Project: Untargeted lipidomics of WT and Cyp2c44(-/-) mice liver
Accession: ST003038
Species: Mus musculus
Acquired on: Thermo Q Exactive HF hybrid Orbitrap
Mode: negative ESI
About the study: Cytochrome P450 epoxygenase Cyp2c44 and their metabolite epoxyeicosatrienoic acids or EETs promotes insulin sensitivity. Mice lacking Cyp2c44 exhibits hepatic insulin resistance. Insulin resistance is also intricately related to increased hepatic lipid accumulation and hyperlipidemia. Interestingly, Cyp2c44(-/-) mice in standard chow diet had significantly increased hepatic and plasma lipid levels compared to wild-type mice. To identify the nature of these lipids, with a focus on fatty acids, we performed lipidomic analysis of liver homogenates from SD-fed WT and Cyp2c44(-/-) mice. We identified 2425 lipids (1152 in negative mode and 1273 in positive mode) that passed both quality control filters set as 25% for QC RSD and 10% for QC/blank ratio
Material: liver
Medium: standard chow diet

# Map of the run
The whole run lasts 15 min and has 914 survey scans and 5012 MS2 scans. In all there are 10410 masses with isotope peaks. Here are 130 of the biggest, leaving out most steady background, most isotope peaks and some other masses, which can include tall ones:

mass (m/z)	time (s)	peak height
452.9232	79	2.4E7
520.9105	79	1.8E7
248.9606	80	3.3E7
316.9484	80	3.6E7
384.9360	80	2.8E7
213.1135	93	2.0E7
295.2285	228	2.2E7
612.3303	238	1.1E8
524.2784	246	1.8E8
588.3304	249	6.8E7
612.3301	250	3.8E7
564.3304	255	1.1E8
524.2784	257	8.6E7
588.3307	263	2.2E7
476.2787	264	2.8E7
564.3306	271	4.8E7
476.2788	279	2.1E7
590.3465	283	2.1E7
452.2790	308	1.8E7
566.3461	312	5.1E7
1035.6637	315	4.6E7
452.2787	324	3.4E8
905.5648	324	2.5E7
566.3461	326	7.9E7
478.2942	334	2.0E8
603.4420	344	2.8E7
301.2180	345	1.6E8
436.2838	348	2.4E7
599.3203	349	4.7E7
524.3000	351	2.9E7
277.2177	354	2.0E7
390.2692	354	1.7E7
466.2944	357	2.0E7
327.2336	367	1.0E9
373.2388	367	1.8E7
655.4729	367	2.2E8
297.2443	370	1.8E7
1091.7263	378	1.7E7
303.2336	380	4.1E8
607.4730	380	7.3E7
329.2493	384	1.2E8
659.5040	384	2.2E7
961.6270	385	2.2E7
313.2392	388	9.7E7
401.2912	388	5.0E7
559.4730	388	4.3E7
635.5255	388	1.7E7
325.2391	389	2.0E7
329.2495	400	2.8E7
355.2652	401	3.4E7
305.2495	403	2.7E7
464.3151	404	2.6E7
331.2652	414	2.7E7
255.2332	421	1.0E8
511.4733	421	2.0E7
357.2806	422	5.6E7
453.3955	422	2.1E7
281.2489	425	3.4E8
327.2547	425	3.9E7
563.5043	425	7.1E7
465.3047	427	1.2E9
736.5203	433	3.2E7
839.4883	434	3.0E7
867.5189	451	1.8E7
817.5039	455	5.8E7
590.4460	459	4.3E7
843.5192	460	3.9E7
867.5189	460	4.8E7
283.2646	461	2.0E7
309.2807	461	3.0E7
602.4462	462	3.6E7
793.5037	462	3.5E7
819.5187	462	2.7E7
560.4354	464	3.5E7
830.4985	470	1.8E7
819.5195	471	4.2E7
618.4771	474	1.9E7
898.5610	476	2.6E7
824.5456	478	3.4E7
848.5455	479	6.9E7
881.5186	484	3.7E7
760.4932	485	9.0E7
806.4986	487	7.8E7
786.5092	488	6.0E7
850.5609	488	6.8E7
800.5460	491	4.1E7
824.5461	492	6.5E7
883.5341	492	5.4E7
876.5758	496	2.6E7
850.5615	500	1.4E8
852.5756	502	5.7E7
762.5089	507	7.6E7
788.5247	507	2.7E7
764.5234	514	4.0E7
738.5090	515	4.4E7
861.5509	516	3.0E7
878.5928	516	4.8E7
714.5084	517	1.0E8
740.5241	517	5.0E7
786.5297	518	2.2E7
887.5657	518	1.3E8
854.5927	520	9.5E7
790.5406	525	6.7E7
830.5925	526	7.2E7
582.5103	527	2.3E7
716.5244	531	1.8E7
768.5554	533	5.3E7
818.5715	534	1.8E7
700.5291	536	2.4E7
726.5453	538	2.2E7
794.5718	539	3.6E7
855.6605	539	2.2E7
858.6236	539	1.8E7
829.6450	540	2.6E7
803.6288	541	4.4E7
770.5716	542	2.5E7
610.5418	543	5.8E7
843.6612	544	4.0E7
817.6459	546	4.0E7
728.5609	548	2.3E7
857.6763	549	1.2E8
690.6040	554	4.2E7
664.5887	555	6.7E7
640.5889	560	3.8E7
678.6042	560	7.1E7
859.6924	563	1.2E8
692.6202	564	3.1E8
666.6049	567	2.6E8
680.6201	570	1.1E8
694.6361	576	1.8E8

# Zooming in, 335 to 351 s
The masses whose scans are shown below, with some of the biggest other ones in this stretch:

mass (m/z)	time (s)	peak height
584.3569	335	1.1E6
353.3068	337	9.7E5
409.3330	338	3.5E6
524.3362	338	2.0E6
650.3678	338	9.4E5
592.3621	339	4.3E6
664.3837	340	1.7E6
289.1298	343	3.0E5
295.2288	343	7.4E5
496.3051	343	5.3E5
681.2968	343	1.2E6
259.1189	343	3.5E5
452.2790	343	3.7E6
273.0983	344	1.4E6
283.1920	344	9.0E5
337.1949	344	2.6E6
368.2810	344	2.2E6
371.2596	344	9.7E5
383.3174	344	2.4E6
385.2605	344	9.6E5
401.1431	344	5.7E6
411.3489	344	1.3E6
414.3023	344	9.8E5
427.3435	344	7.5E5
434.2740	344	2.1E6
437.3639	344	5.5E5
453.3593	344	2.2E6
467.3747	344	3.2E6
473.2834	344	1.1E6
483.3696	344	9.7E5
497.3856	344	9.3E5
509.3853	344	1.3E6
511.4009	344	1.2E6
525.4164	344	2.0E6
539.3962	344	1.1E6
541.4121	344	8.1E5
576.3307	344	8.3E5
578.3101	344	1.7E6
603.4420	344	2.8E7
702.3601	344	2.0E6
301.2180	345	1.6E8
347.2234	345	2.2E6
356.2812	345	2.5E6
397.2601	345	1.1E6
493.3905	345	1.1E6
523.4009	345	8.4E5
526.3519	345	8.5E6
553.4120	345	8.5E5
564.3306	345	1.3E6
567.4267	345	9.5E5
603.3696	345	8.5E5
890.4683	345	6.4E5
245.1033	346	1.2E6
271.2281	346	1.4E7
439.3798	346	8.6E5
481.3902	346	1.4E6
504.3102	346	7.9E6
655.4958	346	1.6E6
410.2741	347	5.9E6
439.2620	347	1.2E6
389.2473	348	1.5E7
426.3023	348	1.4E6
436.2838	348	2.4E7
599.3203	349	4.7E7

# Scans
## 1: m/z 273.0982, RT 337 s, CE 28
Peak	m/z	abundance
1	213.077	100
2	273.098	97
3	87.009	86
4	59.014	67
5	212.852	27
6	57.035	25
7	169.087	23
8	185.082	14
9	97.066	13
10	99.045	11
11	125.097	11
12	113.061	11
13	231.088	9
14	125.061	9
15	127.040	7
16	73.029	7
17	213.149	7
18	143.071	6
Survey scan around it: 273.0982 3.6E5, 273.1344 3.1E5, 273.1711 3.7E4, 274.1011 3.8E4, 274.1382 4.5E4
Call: The ion is C12H17O7-.
Peak formulas, by exact mass: 57.035 C3H5O-; 59.014 C2H3O2-; 73.029 C3H5O2-; 87.009 C3H3O3- (C9H14O4 lost); 97.066 C6H9O- (C6H8O6 lost); 99.045 C5H7O2- (C7H10O5 lost); 113.061 C6H9O2- (C6H8O5 lost); 125.061 C7H9O2- (C5H8O5 lost); 125.097 C8H13O- (C4H4O6 lost); 127.040 C6H7O3- (C6H10O4 lost); 143.071 C7H11O3- (C5H6O4 lost); 169.087 C9H13O3- (C3H4O4 lost); 185.082 C9H13O4- (C3H4O3 lost); 213.077 C10H13O5- (C2H4O2 lost); 231.088 C10H15O6- (C2H2O lost); 273.098 C12H17O7- precursor

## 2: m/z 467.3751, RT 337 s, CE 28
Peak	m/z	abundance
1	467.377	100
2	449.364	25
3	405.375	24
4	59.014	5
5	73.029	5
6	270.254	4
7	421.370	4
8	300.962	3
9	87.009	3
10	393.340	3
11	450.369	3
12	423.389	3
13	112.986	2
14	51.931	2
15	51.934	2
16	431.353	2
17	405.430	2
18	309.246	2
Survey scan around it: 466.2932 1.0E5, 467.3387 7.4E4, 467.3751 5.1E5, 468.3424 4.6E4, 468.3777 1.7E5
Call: The ion is C28H51O5-.
Peak formulas, by exact mass: 59.014 C2H3O2-; 73.029 C3H5O2-; 87.009 C3H3O3-; 405.375 C27H49O2- (CH2O3 lost); 421.370 C27H49O3- (CH2O2 lost); 431.353 C28H47O3- (2 H2O lost); 449.364 C28H49O4- (H2O lost); 467.377 C28H51O5- precursor

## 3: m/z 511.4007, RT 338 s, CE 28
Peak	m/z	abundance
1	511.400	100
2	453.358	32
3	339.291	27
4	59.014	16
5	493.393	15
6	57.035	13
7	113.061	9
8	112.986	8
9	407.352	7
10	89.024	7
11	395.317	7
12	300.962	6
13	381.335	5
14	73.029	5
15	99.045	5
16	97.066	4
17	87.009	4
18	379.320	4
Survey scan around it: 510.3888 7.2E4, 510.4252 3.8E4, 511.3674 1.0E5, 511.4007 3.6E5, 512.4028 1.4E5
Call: The ion is C30H55O6-.
Peak formulas, by exact mass: 57.035 C3H5O-; 59.014 C2H3O2-; 87.009 C3H3O3-; 89.024 C3H5O3-; 97.066 C6H9O-; 99.045 C5H7O2-; 113.061 C6H9O2-; 339.291 C21H39O3- (C9H16O3 lost); 395.317 C24H43O4- (C6H12O2 lost); 407.352 C26H47O3- (C4H8O3 lost); 453.358 C27H49O5- (C3H6O lost); 511.400 C30H55O6- precursor

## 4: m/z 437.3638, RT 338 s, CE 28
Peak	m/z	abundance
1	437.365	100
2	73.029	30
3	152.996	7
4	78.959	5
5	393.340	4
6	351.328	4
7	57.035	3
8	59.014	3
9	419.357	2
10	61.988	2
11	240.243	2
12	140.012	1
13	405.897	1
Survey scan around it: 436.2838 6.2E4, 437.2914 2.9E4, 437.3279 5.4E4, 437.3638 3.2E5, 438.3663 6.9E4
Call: The ion is C27H49O4-.
Peak formulas, by exact mass: 57.035 C3H5O-; 59.014 C2H3O2-; 73.029 C3H5O2-; 351.328 C23H43O2- (C4H6O2 lost); 437.365 C27H49O4- precursor

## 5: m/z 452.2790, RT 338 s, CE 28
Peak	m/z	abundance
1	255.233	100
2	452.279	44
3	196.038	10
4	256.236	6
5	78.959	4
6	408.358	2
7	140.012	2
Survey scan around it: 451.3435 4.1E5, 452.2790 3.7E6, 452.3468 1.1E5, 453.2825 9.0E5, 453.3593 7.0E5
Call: Fragments are those of a lysophosphatidylethanolamine. Mass fits LPE 16:0, C21H44NO7P, as [M-H]-. Branching and the place of the chain on the backbone are not determined.
Peak formulas, by exact mass: 78.959 O3P-; 196.038 C5H11NO5P-; 255.233 C16H31O2- (C5H12NO5P lost); 452.279 C21H43NO7P- precursor

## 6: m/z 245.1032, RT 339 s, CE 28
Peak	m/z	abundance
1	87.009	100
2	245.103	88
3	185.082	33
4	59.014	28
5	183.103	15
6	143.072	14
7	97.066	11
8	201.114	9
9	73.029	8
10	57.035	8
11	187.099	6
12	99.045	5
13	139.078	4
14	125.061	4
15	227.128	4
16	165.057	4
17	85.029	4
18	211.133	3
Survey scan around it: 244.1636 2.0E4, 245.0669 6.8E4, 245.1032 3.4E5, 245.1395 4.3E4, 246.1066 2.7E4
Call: The ion is C11H17O6-.
Peak formulas, by exact mass: 57.035 C3H5O- (C8H12O5 lost); 59.014 C2H3O2- (C9H14O4 lost); 73.029 C3H5O2- (C8H12O4 lost); 87.009 C3H3O3- (C8H14O3 lost); 97.066 C6H9O- (C5H8O5 lost); 99.045 C5H7O2- (C6H10O4 lost); 125.061 C7H9O2- (C4H8O4 lost); 143.072 C7H11O3- (C4H6O3 lost); 183.103 C10H15O3- (CH2O3 lost); 185.082 C9H13O4- (C2H4O2 lost); 187.099 C9H15O4- (C2H2O2 lost); 201.114 C10H17O4- (CO2 lost); 245.103 C11H17O6- precursor

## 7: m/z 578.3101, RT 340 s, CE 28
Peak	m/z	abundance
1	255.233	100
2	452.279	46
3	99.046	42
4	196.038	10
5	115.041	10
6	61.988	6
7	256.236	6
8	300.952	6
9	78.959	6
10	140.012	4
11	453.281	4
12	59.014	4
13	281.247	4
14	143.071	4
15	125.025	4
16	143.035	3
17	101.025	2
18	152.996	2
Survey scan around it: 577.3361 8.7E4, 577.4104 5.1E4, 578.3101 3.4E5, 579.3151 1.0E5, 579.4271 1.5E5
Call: Tentatively the lipid PE 22:2;O2 (C27H50NO10P, [M-H]-).
Peak formulas, by exact mass: 59.014 C2H3O2-; 78.959 O3P-; 99.046 C5H7O2-; 115.041 C5H7O3-; 140.012 C2H7NO4P-; 196.038 C5H11NO5P-; 255.233 C16H31O2-; 452.279 C21H43NO7P- (C6H6O3 lost)

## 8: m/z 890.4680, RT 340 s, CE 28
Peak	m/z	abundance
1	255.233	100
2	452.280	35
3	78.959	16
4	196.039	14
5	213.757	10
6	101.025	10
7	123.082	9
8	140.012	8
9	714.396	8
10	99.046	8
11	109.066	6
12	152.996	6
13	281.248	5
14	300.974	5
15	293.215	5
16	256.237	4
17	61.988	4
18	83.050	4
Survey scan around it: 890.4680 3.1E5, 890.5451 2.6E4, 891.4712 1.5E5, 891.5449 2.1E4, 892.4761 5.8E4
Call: Fragments with one fitting formula: 123.082 C8H11O-, 109.066 C7H9O-, 101.025 C4H5O3-, 99.046 C5H7O2-.

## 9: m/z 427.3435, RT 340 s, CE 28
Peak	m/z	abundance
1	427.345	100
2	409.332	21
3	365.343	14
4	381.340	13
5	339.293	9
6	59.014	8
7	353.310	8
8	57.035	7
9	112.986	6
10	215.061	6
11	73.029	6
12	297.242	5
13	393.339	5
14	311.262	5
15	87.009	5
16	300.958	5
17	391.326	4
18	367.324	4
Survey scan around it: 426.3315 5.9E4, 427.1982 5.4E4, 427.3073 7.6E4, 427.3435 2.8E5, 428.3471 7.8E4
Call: The ion is C25H47O5-.
Peak formulas, by exact mass: 57.035 C3H5O-; 59.014 C2H3O2-; 73.029 C3H5O2-; 87.009 C3H3O3-; 365.343 C24H45O2- (CH2O3 lost); 381.340 C24H45O3- (CH2O2 lost); 409.332 C25H45O4- (H2O lost); 427.345 C25H47O5- precursor

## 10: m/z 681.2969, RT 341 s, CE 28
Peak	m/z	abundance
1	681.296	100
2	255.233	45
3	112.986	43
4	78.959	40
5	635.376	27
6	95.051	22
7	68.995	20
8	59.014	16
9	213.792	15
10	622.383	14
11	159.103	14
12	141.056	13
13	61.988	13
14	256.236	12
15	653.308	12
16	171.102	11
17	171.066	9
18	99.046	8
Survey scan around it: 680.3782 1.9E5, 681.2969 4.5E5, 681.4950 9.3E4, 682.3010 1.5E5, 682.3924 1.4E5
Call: Fragments with one fitting formula: 159.103 C8H15O3-, 141.056 C7H9O3-, 99.046 C5H7O2-, 95.051 C6H7O-, 59.014 C2H3O2-.

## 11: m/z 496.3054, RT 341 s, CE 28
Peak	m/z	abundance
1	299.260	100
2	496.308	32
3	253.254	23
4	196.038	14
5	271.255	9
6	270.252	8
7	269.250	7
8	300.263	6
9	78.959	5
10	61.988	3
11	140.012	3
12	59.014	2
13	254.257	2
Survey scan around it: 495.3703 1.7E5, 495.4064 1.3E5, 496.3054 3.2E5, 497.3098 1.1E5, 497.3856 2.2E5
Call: Tentatively the lipid LPE 18:0;O (C23H48NO8P, [M-H]-).
Peak formulas, by exact mass: 78.959 O3P-; 196.038 C5H11NO5P-; 253.254 C17H33O-; 269.250 C17H33O2-; 299.260 C18H35O3- (C5H12NO5P lost); 496.308 C23H47NO8P- precursor

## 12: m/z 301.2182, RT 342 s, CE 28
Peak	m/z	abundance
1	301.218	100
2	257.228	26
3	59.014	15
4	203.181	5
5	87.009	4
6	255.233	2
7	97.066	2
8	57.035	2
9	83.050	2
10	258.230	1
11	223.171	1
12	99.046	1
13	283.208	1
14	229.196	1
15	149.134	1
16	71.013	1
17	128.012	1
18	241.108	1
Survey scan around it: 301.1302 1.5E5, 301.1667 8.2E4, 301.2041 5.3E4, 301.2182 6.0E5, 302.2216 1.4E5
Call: Likely the lipid FA 20:5 (C20H30O2, [M-H]-).
Peak formulas, by exact mass: 57.035 C3H5O-; 59.014 C2H3O2-; 83.050 C5H7O-; 97.066 C6H9O-; 99.046 C5H7O2-; 149.134 C11H17- (C9H12O2 lost); 203.181 C15H23- (C5H6O2 lost); 223.171 C14H23O2- (C6H6 lost); 229.196 C17H25- (C3H4O2 lost); 257.228 C19H29- (CO2 lost); 283.208 C20H27O- (H2O lost); 301.218 C20H29O2- precursor

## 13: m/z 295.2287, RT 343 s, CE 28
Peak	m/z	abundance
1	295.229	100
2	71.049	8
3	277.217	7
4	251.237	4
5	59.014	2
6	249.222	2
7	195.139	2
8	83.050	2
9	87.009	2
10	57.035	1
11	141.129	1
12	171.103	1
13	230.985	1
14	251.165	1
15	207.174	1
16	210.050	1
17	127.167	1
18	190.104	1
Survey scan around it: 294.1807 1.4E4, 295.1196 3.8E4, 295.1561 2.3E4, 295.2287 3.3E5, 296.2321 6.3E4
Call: The ion is C18H31O3-.
Peak formulas, by exact mass: 57.035 C3H5O-; 59.014 C2H3O2-; 71.049 C4H7O-; 83.050 C5H7O-; 87.009 C3H3O3-; 141.129 C9H17O- (C9H14O2 lost); 171.103 C9H15O3- (C9H16 lost); 195.139 C12H19O2- (C6H12O lost); 249.222 C17H29O- (CH2O2 lost); 251.165 C15H23O3- (C3H8 lost); 277.217 C18H29O2- (H2O lost); 295.229 C18H31O3- precursor

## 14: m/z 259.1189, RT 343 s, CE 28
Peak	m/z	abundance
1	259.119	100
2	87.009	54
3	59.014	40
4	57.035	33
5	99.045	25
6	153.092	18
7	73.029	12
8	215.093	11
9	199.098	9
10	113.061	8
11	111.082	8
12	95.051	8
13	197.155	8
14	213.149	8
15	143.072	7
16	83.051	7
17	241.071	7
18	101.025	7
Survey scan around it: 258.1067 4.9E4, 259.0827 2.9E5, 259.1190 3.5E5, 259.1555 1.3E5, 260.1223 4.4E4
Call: The ion is C12H19O6-.
Peak formulas, by exact mass: 57.035 C3H5O-; 59.014 C2H3O2-; 73.029 C3H5O2- (C9H14O4 lost); 83.051 C5H7O- (C7H12O5 lost); 87.009 C3H3O3- (C9H16O3 lost); 95.051 C6H7O- (C6H12O5 lost); 99.045 C5H7O2- (C7H12O4 lost); 101.025 C4H5O3- (C8H14O3 lost); 111.082 C7H11O- (C5H8O5 lost); 113.061 C6H9O2- (C6H10O4 lost); 143.072 C7H11O3- (C5H8O3 lost); 153.092 C9H13O2- (C3H6O4 lost); 199.098 C10H15O4- (C2H4O2 lost); 215.093 C10H15O5- (C2H4O lost); 259.119 C12H19O6- precursor

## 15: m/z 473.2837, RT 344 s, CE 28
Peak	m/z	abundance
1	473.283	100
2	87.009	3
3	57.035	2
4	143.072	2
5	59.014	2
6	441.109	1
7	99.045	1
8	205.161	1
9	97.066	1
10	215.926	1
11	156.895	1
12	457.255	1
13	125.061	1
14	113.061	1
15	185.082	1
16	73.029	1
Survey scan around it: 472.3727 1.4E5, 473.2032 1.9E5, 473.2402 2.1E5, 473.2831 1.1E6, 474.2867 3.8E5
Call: Fragments with one fitting formula: 143.072 C7H11O3-, 125.061 C7H9O2-, 113.061 C6H9O2-, 99.045 C5H7O2-, 97.066 C6H9O-, 87.009 C3H3O3-, 59.014 C2H3O2-, 57.035 C3H5O-.

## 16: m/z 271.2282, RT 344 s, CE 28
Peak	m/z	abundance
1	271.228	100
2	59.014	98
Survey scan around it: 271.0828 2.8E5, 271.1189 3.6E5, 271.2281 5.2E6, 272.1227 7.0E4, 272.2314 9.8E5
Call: The ion is C16H31O3-.
Peak formulas, by exact mass: 59.014 C2H3O2-; 271.228 C16H31O3- precursor

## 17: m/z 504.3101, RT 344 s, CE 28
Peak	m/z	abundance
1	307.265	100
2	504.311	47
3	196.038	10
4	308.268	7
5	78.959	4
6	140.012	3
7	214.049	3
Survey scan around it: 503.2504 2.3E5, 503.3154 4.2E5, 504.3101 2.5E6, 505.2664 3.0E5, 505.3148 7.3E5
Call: LPE 20:2, C25H48NO7P, [M-H]-; lysophosphatidylethanolamine by its class-specific fragments.
Peak formulas, by exact mass: 78.959 O3P-; 196.038 C5H11NO5P-; 307.265 C20H35O2- (C5H12NO5P lost); 504.311 C25H47NO7P- precursor

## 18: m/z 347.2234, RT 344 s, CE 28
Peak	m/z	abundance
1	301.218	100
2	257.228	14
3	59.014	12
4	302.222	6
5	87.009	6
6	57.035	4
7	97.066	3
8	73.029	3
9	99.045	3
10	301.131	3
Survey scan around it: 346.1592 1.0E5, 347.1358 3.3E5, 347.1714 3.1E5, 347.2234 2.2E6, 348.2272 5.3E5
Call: The ion is C21H31O4-. Class: Fatty Acyls.
Peak formulas, by exact mass: 59.014 C2H3O2-; 87.009 C3H3O3-; 257.228 C19H29- (C2H2O4 lost); 301.218 C20H29O2- (CH2O2 lost)

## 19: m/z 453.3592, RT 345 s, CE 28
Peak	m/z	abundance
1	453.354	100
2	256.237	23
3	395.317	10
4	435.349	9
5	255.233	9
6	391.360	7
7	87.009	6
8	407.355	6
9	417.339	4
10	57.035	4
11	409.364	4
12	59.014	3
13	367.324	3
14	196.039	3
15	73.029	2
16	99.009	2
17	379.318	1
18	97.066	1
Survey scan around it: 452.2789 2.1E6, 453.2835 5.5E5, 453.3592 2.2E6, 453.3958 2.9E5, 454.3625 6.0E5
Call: Losses from the precursor: H2O to 435.349, 2 H2O to 417.339, CH2O2 to 407.355. Fragments with one fitting formula: 99.009 C4H3O3-, 87.009 C3H3O3-, 59.014 C2H3O2-, 57.035 C3H5O-.

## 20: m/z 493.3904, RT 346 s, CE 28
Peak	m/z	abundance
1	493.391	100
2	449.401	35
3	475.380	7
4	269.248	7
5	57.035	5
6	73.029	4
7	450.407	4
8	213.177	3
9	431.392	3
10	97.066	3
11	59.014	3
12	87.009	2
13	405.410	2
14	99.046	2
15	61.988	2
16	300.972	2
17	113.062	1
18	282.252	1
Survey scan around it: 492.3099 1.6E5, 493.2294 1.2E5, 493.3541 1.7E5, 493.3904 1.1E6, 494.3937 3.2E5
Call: Likely formula C30H54O5 ([M-H]-, ion C30H53O5-).
Peak formulas, by exact mass: 57.035 C3H5O-; 59.014 C2H3O2-; 73.029 C3H5O2-; 87.009 C3H3O3-; 97.066 C6H9O-; 99.046 C5H7O2-; 113.062 C6H9O2-; 269.248 C17H33O2-; 405.410 C28H53O- (C2O4 lost); 431.392 C29H51O2- (CH2O3 lost); 449.401 C29H53O3- (CO2 lost); 475.380 C30H51O4- (H2O lost); 493.391 C30H53O5- precursor

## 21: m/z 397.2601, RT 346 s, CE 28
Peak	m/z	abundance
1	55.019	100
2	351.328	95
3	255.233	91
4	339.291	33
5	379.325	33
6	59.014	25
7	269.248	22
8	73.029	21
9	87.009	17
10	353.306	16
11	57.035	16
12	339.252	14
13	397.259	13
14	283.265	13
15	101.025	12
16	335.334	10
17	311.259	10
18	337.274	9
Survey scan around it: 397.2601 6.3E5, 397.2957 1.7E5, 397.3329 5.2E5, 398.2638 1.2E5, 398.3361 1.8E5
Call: Likely formula C22H38O6 ([M-H]-, ion C22H37O6-).
Peak formulas, by exact mass: 55.019 C3H3O-; 57.035 C3H5O-; 59.014 C2H3O2-; 73.029 C3H5O2-; 87.009 C3H3O3-; 101.025 C4H5O3-; 255.233 C16H31O2- (C6H6O4 lost); 269.248 C17H33O2- (C5H4O4 lost); 283.265 C18H35O2- (C4H2O4 lost); 311.259 C19H35O3- (C3H2O3 lost); 397.259 C22H37O6- precursor

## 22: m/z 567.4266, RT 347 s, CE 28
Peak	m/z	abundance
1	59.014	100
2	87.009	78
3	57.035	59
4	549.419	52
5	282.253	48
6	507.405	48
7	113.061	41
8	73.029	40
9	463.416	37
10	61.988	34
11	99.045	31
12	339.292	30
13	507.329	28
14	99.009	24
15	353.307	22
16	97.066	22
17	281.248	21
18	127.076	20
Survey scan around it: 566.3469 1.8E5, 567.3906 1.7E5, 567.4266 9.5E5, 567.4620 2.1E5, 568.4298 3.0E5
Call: Formula only (level 4): ion C33H59O7-; adduct uncertain.
Peak formulas, by exact mass: 57.035 C3H5O-; 59.014 C2H3O2-; 73.029 C3H5O2-; 87.009 C3H3O3-; 97.066 C6H9O-; 99.009 C4H3O3-; 99.045 C5H7O2-; 113.061 C6H9O2-; 127.076 C7H11O2-; 281.248 C18H33O2-; 339.292 C21H39O3-; 353.307 C22H41O3-; 463.416 C30H55O3- (C3H4O4 lost); 507.405 C31H55O5- (C2H4O2 lost); 549.419 C33H57O6- (H2O lost)

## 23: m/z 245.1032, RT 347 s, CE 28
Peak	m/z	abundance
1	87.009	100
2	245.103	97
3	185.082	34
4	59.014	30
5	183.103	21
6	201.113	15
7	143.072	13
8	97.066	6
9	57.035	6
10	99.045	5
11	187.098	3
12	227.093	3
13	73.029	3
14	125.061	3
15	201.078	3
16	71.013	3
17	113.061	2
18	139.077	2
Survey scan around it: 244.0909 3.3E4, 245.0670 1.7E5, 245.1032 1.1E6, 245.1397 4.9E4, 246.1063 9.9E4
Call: The ion is C11H17O6-.
Peak formulas, by exact mass: 57.035 C3H5O- (C8H12O5 lost); 59.014 C2H3O2- (C9H14O4 lost); 87.009 C3H3O3- (C8H14O3 lost); 97.066 C6H9O- (C5H8O5 lost); 99.045 C5H7O2- (C6H10O4 lost); 143.072 C7H11O3- (C4H6O3 lost); 183.103 C10H15O3- (CH2O3 lost); 185.082 C9H13O4- (C2H4O2 lost); 201.113 C10H17O4- (CO2 lost); 245.103 C11H17O6- precursor

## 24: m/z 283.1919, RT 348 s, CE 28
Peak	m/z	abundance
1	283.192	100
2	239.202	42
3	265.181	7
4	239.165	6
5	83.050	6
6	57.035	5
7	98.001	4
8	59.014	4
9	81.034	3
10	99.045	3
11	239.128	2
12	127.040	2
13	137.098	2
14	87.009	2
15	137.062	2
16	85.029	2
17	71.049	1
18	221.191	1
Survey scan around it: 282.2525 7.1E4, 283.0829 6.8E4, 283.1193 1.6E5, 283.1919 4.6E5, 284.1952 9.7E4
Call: Likely formula C16H28O4 ([M-H]-, ion C16H27O4-).
Peak formulas, by exact mass: 57.035 C3H5O-; 59.014 C2H3O2-; 81.034 C5H5O-; 83.050 C5H7O-; 87.009 C3H3O3- (C13H24O lost); 98.001 C4H2O3-•; 99.045 C5H7O2- (C11H20O2 lost); 127.040 C6H7O3- (C10H20O lost); 137.062 C8H9O2- (C8H18O2 lost); 137.098 C9H13O- (C7H14O3 lost); 239.165 C14H23O3- (C2H4O lost); 239.202 C15H27O2- (CO2 lost); 265.181 C16H25O3- (H2O lost); 283.192 C16H27O4- precursor

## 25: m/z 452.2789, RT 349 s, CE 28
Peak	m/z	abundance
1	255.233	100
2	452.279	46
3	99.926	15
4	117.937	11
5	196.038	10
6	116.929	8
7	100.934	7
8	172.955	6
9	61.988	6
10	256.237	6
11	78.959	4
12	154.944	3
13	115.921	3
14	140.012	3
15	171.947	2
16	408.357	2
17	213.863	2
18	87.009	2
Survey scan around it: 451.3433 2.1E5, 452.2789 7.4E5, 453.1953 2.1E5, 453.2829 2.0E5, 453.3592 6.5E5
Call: LPE 16:0, C21H44NO7P, [M-H]-; lysophosphatidylethanolamine by its class-specific fragments.
Peak formulas, by exact mass: 78.959 O3P-; 196.038 C5H11NO5P-; 255.233 C16H31O2- (C5H12NO5P lost); 452.279 C21H43NO7P- precursor

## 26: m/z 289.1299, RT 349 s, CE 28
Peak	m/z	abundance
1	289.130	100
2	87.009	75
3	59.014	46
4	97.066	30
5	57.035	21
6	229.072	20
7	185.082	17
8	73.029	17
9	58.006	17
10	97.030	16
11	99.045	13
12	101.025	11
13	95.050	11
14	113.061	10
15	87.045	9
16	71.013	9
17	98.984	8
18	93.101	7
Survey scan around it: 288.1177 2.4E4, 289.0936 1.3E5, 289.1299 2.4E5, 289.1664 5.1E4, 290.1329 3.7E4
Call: Ion formula probably C13H21O7-.
Peak formulas, by exact mass: 57.035 C3H5O-; 59.014 C2H3O2-; 71.013 C3H3O2-; 73.029 C3H5O2-; 87.009 C3H3O3-; 87.045 C4H7O2-; 95.050 C6H7O- (C7H14O6 lost); 97.030 C5H5O2- (C8H16O5 lost); 97.066 C6H9O- (C7H12O6 lost); 99.045 C5H7O2- (C8H14O5 lost); 101.025 C4H5O3- (C9H16O4 lost); 113.061 C6H9O2- (C7H12O5 lost); 185.082 C9H13O4- (C4H8O3 lost); 229.072 C10H13O6- (C3H8O lost); 289.130 C13H21O7- precursor

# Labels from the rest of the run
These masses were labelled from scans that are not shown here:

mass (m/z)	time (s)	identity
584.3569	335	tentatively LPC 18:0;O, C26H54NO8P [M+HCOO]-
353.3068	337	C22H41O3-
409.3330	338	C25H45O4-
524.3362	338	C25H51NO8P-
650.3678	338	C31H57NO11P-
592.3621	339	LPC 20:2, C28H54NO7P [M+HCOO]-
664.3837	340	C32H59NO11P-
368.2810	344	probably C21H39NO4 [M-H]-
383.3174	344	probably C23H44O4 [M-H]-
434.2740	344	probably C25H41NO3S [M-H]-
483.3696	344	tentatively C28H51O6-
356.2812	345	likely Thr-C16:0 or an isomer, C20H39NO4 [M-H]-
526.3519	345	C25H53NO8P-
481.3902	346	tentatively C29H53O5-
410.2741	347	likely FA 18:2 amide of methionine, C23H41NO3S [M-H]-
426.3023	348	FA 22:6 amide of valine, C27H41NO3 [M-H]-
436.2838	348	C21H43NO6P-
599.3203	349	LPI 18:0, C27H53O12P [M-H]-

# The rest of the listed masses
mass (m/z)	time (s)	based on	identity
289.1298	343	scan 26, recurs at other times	tentatively C13H21O7- (perhaps background, or a peak's tail)
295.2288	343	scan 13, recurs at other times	C18H31O3- (perhaps background, or a peak's tail)
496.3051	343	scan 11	tentatively LPE 18:0;O, C23H48NO8P [M-H]-
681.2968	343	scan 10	unlabelled
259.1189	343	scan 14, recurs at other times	C12H19O6- (perhaps background, or a peak's tail)
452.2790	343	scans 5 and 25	LPE 16:0, C21H44NO7P [M-H]-
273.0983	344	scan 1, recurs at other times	C12H17O7- (perhaps background, or a peak's tail)
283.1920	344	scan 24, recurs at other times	probably C16H28O4 [M-H]- (perhaps background, or a peak's tail)
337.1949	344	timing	probably [M+Cl]- of the molecule that gives 301.2180 (likely FA 20:5)
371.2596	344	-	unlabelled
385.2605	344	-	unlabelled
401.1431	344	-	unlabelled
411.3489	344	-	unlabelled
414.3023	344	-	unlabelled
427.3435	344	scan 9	C25H47O5-
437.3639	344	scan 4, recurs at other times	C27H49O4- (perhaps background, or a peak's tail)
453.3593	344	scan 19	unlabelled
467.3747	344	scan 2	C28H51O5-
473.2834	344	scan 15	unlabelled
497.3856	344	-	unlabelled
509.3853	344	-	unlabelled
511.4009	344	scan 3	C30H55O6-
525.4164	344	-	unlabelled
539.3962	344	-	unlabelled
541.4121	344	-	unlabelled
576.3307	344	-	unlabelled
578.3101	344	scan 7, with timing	tentatively PE 22:2;O2, C27H50NO10P [M-H]-, though it may just be [M-H+CH3COONa]- of the molecule that gives 496.3051 (tentatively LPE 18:0;O)
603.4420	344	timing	probably [2M-H]- of the molecule that gives 301.2180 (likely FA 20:5)
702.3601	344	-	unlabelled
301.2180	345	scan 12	likely FA 20:5, C20H30O2 [M-H]-
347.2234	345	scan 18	C21H31O4-
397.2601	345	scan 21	probably C22H38O6 [M-H]-
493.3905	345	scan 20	probably C30H54O5 [M-H]-
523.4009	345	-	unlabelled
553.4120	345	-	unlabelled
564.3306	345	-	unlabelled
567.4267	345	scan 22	C33H59O7-
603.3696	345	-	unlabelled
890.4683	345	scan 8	unlabelled
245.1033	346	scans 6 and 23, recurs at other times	C11H17O6- (perhaps background, or a peak's tail)
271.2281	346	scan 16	C16H31O3-
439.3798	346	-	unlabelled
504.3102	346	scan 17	LPE 20:2, C25H48NO7P [M-H]-
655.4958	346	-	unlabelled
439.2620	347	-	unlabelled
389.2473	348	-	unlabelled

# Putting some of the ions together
- At 345 s, 3 masses probably come from one molecule, likely FA 20:5 (C20H30O2): 301.2180 [M-H]-, 337.1949 [M+Cl]- and 603.4420 [2M-H]-.